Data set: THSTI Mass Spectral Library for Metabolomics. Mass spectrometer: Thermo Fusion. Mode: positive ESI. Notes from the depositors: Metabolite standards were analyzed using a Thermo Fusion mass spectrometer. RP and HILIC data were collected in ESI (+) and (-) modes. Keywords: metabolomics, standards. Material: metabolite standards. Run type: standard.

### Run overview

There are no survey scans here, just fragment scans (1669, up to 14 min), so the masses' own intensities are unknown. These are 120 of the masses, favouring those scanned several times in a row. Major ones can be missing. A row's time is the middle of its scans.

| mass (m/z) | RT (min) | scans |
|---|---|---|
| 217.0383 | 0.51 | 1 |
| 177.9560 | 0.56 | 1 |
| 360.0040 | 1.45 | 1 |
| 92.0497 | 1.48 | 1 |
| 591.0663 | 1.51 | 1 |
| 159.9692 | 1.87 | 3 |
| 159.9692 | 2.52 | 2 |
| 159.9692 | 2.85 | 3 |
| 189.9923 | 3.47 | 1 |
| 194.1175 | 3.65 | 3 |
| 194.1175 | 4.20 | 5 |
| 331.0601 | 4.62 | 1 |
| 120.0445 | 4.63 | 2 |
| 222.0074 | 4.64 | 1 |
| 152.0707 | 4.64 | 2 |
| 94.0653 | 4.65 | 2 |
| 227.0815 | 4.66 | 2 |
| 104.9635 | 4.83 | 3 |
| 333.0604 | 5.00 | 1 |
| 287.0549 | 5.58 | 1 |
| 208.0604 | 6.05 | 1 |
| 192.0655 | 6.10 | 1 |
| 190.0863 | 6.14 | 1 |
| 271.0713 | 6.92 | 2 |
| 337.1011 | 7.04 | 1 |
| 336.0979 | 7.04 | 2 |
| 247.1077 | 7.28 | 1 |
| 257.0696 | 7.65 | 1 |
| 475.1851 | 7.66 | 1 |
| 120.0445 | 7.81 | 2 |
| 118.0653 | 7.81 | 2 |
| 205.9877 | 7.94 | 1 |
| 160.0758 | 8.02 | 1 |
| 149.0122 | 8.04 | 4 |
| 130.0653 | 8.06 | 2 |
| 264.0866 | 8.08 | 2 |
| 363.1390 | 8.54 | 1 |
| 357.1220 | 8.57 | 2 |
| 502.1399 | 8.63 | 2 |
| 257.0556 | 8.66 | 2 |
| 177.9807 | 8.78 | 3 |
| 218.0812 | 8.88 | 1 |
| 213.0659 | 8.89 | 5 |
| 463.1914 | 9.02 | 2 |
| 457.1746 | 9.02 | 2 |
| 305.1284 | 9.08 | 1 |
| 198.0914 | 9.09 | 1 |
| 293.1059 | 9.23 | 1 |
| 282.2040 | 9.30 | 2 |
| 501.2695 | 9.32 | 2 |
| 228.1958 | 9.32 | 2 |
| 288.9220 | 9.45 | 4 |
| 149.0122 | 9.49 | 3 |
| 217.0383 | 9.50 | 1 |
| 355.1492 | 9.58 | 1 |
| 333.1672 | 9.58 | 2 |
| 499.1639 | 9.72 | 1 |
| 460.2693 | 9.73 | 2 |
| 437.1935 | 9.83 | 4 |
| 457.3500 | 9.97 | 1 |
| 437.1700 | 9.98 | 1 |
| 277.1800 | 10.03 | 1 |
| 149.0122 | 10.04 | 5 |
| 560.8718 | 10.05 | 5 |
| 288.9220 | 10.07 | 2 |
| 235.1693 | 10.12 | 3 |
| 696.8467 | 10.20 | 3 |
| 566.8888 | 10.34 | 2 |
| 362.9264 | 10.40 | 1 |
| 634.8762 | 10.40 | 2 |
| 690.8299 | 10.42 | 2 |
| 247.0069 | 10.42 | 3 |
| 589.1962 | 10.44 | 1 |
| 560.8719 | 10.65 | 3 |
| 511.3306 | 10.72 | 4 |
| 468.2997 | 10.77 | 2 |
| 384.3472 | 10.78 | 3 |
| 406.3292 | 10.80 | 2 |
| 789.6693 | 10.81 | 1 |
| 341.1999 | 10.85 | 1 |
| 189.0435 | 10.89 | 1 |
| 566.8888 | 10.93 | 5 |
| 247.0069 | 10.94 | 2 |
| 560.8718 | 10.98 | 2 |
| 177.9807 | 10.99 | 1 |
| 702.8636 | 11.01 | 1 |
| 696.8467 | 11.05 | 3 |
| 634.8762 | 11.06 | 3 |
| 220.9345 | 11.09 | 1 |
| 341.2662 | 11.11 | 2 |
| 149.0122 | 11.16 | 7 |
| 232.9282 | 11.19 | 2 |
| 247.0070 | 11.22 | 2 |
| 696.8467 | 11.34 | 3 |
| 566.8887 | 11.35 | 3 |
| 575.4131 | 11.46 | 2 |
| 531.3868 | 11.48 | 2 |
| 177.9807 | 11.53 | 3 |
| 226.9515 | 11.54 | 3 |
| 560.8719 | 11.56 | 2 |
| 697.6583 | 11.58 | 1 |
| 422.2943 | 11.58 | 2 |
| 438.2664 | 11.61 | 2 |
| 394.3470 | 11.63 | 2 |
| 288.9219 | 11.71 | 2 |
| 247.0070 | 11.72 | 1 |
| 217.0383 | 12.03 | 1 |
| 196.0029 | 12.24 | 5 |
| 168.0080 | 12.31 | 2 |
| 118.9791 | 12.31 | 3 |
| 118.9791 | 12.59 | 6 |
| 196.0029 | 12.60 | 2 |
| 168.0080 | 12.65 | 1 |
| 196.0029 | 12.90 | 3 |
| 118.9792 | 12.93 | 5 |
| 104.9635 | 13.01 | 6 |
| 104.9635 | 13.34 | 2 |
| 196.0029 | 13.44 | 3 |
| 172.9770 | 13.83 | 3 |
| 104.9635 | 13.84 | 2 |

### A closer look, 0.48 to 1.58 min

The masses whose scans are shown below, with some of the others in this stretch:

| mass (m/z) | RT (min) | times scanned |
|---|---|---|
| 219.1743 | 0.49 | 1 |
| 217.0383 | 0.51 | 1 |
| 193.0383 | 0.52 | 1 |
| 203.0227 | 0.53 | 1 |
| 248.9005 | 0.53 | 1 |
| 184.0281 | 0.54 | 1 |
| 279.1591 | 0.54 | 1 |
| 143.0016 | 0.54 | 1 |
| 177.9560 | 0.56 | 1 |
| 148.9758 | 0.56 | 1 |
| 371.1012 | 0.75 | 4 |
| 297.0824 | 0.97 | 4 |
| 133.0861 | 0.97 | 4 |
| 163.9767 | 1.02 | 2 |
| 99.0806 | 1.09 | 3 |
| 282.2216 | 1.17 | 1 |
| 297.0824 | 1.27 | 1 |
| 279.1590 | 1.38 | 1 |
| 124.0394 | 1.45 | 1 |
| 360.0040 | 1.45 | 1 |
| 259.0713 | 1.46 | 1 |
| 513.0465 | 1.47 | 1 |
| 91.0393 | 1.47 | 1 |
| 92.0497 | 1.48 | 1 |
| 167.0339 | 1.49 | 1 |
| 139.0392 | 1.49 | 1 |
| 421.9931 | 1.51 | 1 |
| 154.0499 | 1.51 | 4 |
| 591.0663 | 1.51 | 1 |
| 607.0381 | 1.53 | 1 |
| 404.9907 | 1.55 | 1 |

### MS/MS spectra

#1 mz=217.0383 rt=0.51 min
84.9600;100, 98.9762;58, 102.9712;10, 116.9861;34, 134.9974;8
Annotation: Reads as inorganic or metal-containing ion.

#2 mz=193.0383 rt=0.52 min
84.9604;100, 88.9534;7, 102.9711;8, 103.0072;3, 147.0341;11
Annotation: Reads as inorganic or metal-containing ion.

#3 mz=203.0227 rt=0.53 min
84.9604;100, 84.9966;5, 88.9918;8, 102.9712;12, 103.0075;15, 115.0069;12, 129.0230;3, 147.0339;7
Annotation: Reads as calcium adduct ion (CaC6H11O5+).

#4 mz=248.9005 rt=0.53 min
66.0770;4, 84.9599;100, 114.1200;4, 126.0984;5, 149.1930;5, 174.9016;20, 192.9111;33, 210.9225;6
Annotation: Reads as inorganic or metal-containing ion.

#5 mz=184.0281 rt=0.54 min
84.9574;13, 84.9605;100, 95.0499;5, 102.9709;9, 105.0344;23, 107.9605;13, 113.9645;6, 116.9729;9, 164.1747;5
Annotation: Reads as inorganic or metal-containing ion.

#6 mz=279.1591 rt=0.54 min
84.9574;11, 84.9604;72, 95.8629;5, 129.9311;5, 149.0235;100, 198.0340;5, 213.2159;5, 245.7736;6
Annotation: C16H23O4+; most likely C16H22O4 as [M+H]+. No structure assigned. Class: Benzene and substituted derivatives. This scan alone may not settle the call.

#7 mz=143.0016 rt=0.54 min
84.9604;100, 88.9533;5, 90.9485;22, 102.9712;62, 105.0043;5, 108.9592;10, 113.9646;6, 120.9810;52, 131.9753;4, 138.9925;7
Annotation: Reads as inorganic or metal-containing ion.

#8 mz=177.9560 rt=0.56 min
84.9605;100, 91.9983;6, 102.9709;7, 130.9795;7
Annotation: Reads as iron adduct ion (FeC3H6O5+). This scan alone may not settle the call.

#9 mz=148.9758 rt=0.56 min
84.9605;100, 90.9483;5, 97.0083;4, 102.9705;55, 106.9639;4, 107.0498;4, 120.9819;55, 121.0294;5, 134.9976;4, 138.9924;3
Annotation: Reads as inorganic or metal-containing ion.

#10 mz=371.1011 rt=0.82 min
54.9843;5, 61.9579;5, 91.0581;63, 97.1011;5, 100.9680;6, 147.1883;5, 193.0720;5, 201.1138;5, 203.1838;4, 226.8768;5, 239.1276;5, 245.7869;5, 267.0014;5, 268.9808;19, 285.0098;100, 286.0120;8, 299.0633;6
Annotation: Reads as siloxane background ion.

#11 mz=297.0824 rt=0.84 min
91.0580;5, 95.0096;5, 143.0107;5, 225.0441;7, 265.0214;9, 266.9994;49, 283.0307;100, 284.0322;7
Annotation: Reads as iron adduct ion (FeC10H25O4S+).

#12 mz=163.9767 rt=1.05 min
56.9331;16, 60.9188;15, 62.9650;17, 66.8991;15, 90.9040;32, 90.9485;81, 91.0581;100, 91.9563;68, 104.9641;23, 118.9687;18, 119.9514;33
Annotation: Reads as inorganic or metal-containing ion.

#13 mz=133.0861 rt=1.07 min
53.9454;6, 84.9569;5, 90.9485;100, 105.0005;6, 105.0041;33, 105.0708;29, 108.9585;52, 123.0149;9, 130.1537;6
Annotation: C6H13O3+; most likely C6H12O3 as [M+H]+. No structure assigned. Some main peaks are unassigned, so the spectrum may be mixed.

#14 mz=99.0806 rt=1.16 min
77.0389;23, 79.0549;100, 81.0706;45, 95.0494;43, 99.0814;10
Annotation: Mass differences fit H2O to 81.0706. C6H11O+; most likely C6H10O as [M+H]+. No structure assigned.

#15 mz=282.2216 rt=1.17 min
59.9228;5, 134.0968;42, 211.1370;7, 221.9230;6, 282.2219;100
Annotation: C20H28N+; most likely C20H27N as [M+H]+. No structure assigned.

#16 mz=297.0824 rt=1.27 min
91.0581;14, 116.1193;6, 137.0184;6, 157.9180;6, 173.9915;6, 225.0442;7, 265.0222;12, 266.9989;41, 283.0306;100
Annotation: Reads as iron adduct ion (FeC10H25O4S+).

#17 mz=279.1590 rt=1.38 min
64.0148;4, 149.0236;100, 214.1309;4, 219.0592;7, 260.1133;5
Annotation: C16H23O4+; most likely C16H22O4 as [M+H]+. No structure assigned. Class: Benzene and substituted derivatives.
Chance of each structure for C16H22O4 [M+H]+:
  Dibutyl phthalate, CCCCOC(=O)c1ccccc1C(=O)OCCCC: 34%
  Diisobutyl phthalate, CC(C)COC(=O)c1ccccc1C(=O)OCC(C)C: 8%
  Octyl hydrogen phthalate, CCCCCCCCOC(=O)c1ccccc1C(=O)O: 5%
  something else: 53%

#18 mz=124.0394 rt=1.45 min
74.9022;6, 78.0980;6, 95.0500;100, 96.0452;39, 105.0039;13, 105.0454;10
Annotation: Mass differences fit CO to 96.0452. Ion formula C6H6NO2+; adduct and structure open. Some main peaks are unassigned, so the spectrum may be mixed.

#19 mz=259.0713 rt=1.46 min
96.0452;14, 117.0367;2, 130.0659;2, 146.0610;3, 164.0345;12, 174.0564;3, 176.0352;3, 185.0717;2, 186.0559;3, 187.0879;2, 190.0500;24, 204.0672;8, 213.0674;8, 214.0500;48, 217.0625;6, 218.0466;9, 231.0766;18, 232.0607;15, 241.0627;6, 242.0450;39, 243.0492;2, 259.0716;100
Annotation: Mass differences fit H2O to 241.0627, C2H2O to 217.0625, CH2O2 to 213.0674. Small ions: 96.0452 C5H6NO+. Formula: undetermined. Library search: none.

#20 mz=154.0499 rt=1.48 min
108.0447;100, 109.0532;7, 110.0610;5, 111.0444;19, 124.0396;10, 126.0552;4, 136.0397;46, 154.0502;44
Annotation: C7H8NO3+; most likely C7H7NO3 as [M+H]+. No structure assigned.
Chance of each structure for C7H7NO3 [M+H]+:
  5-Aminosalicylic acid, Nc1ccc(O)c(C(=O)O)c1: 28%
  O=C1C=CC(CO)=CC1=NO: 10%
  2-Amino-5-hydroxybenzoic acid, Nc1ccc(O)cc1C(=O)O: 9%
  3-Hydroxyanthranilic acid, Nc1c(O)cccc1C(=O)O: 4%
  3-aminosalicylic acid, Nc1cccc(C(=O)O)c1O: 4%
  something else: 45%

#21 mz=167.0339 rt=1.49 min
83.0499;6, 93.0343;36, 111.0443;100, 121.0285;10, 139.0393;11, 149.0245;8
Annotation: C8H7O4+; most likely C8H6O4 as [M+H]+. No structure assigned.
Chance of each structure for C8H6O4 [M+H]+:
  4,5-dihydroxyphthalaldehyde, O=Cc1cc(O)c(O)cc1C=O: 46%
  2-(3,4-dioxocyclohexa-1,5-dien-1-yl)acetic acid, O=C(O)CC1=CC(=O)C(=O)C=C1: 3%
  something else: 51%

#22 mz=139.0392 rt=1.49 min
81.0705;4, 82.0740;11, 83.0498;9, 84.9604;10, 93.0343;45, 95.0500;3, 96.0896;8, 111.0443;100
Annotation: Assigned product ions: 111.0443 C6H7O2+, 93.0343 C6H5O+, 83.0498 C5H7O+. Ion formula C7H7O3+; adduct and structure open.

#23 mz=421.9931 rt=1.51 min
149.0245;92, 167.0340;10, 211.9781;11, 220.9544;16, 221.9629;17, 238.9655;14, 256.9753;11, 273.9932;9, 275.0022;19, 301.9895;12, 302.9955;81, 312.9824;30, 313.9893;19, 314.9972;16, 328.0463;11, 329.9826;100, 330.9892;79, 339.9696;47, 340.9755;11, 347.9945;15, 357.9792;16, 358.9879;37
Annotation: Reads as inorganic or metal-containing ion.

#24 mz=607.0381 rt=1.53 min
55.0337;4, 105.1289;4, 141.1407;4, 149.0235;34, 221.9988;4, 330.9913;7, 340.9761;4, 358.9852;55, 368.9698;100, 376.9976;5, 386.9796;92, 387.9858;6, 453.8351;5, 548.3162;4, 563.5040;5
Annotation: Reads as inorganic or metal-containing ion.

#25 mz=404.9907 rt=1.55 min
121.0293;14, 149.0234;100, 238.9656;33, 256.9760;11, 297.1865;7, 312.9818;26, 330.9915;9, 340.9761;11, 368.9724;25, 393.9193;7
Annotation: Mass differences fit 2 H2O to 368.9724, CH2O2 + H2O to 340.9761. Formula: undetermined. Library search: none.

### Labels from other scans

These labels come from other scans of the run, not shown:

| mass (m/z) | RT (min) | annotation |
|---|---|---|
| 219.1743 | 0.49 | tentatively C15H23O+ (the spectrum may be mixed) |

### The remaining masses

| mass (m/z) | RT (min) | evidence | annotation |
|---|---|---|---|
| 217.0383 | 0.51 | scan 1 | probably an inorganic or metal-containing ion |
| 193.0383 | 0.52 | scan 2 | probably an inorganic or metal-containing ion |
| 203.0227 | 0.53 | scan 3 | probably a calcium adduct ion |
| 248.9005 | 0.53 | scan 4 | probably an inorganic or metal-containing ion |
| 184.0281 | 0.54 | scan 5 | probably an inorganic or metal-containing ion |
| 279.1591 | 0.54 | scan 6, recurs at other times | probably C16H22O4 [M+H]+ (perhaps background, or a peak's tail) |
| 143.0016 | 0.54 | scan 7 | probably an inorganic or metal-containing ion |
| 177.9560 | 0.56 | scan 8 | probably an iron adduct ion |
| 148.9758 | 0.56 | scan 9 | probably an inorganic or metal-containing ion |
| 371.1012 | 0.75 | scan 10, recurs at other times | probably a siloxane background ion (perhaps background, or a peak's tail) |
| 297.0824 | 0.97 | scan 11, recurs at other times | probably an iron adduct ion (perhaps background, or a peak's tail) |
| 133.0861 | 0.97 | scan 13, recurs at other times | probably C6H12O3 [M+H]+ (the spectrum may be mixed) (perhaps background, or a peak's tail) |
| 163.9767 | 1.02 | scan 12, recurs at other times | probably an inorganic or metal-containing ion (perhaps background, or a peak's tail) |
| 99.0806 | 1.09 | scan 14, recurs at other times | probably C6H10O [M+H]+ (perhaps background, or a peak's tail) |
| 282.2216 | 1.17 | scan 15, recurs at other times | probably C20H27N [M+H]+ (perhaps background, or a peak's tail) |
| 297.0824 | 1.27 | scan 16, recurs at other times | probably an iron adduct ion (perhaps background, or a peak's tail) |
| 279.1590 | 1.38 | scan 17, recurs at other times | probably C16H22O4 [M+H]+ (perhaps background, or a peak's tail) |
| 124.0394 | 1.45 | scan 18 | probably C6H6NO2+ (the spectrum may be mixed) |
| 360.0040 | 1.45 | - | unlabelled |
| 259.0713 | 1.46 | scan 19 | unlabelled |
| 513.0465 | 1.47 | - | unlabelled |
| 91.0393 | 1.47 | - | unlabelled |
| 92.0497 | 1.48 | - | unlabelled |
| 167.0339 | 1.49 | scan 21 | probably C8H6O4 [M+H]+ |
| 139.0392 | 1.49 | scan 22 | C7H7O3+ |
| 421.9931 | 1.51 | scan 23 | probably an inorganic or metal-containing ion |
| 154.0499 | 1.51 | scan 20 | probably C7H7NO3 [M+H]+ |
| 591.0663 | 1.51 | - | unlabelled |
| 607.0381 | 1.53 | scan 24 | probably an inorganic or metal-containing ion |
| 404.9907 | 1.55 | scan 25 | unlabelled |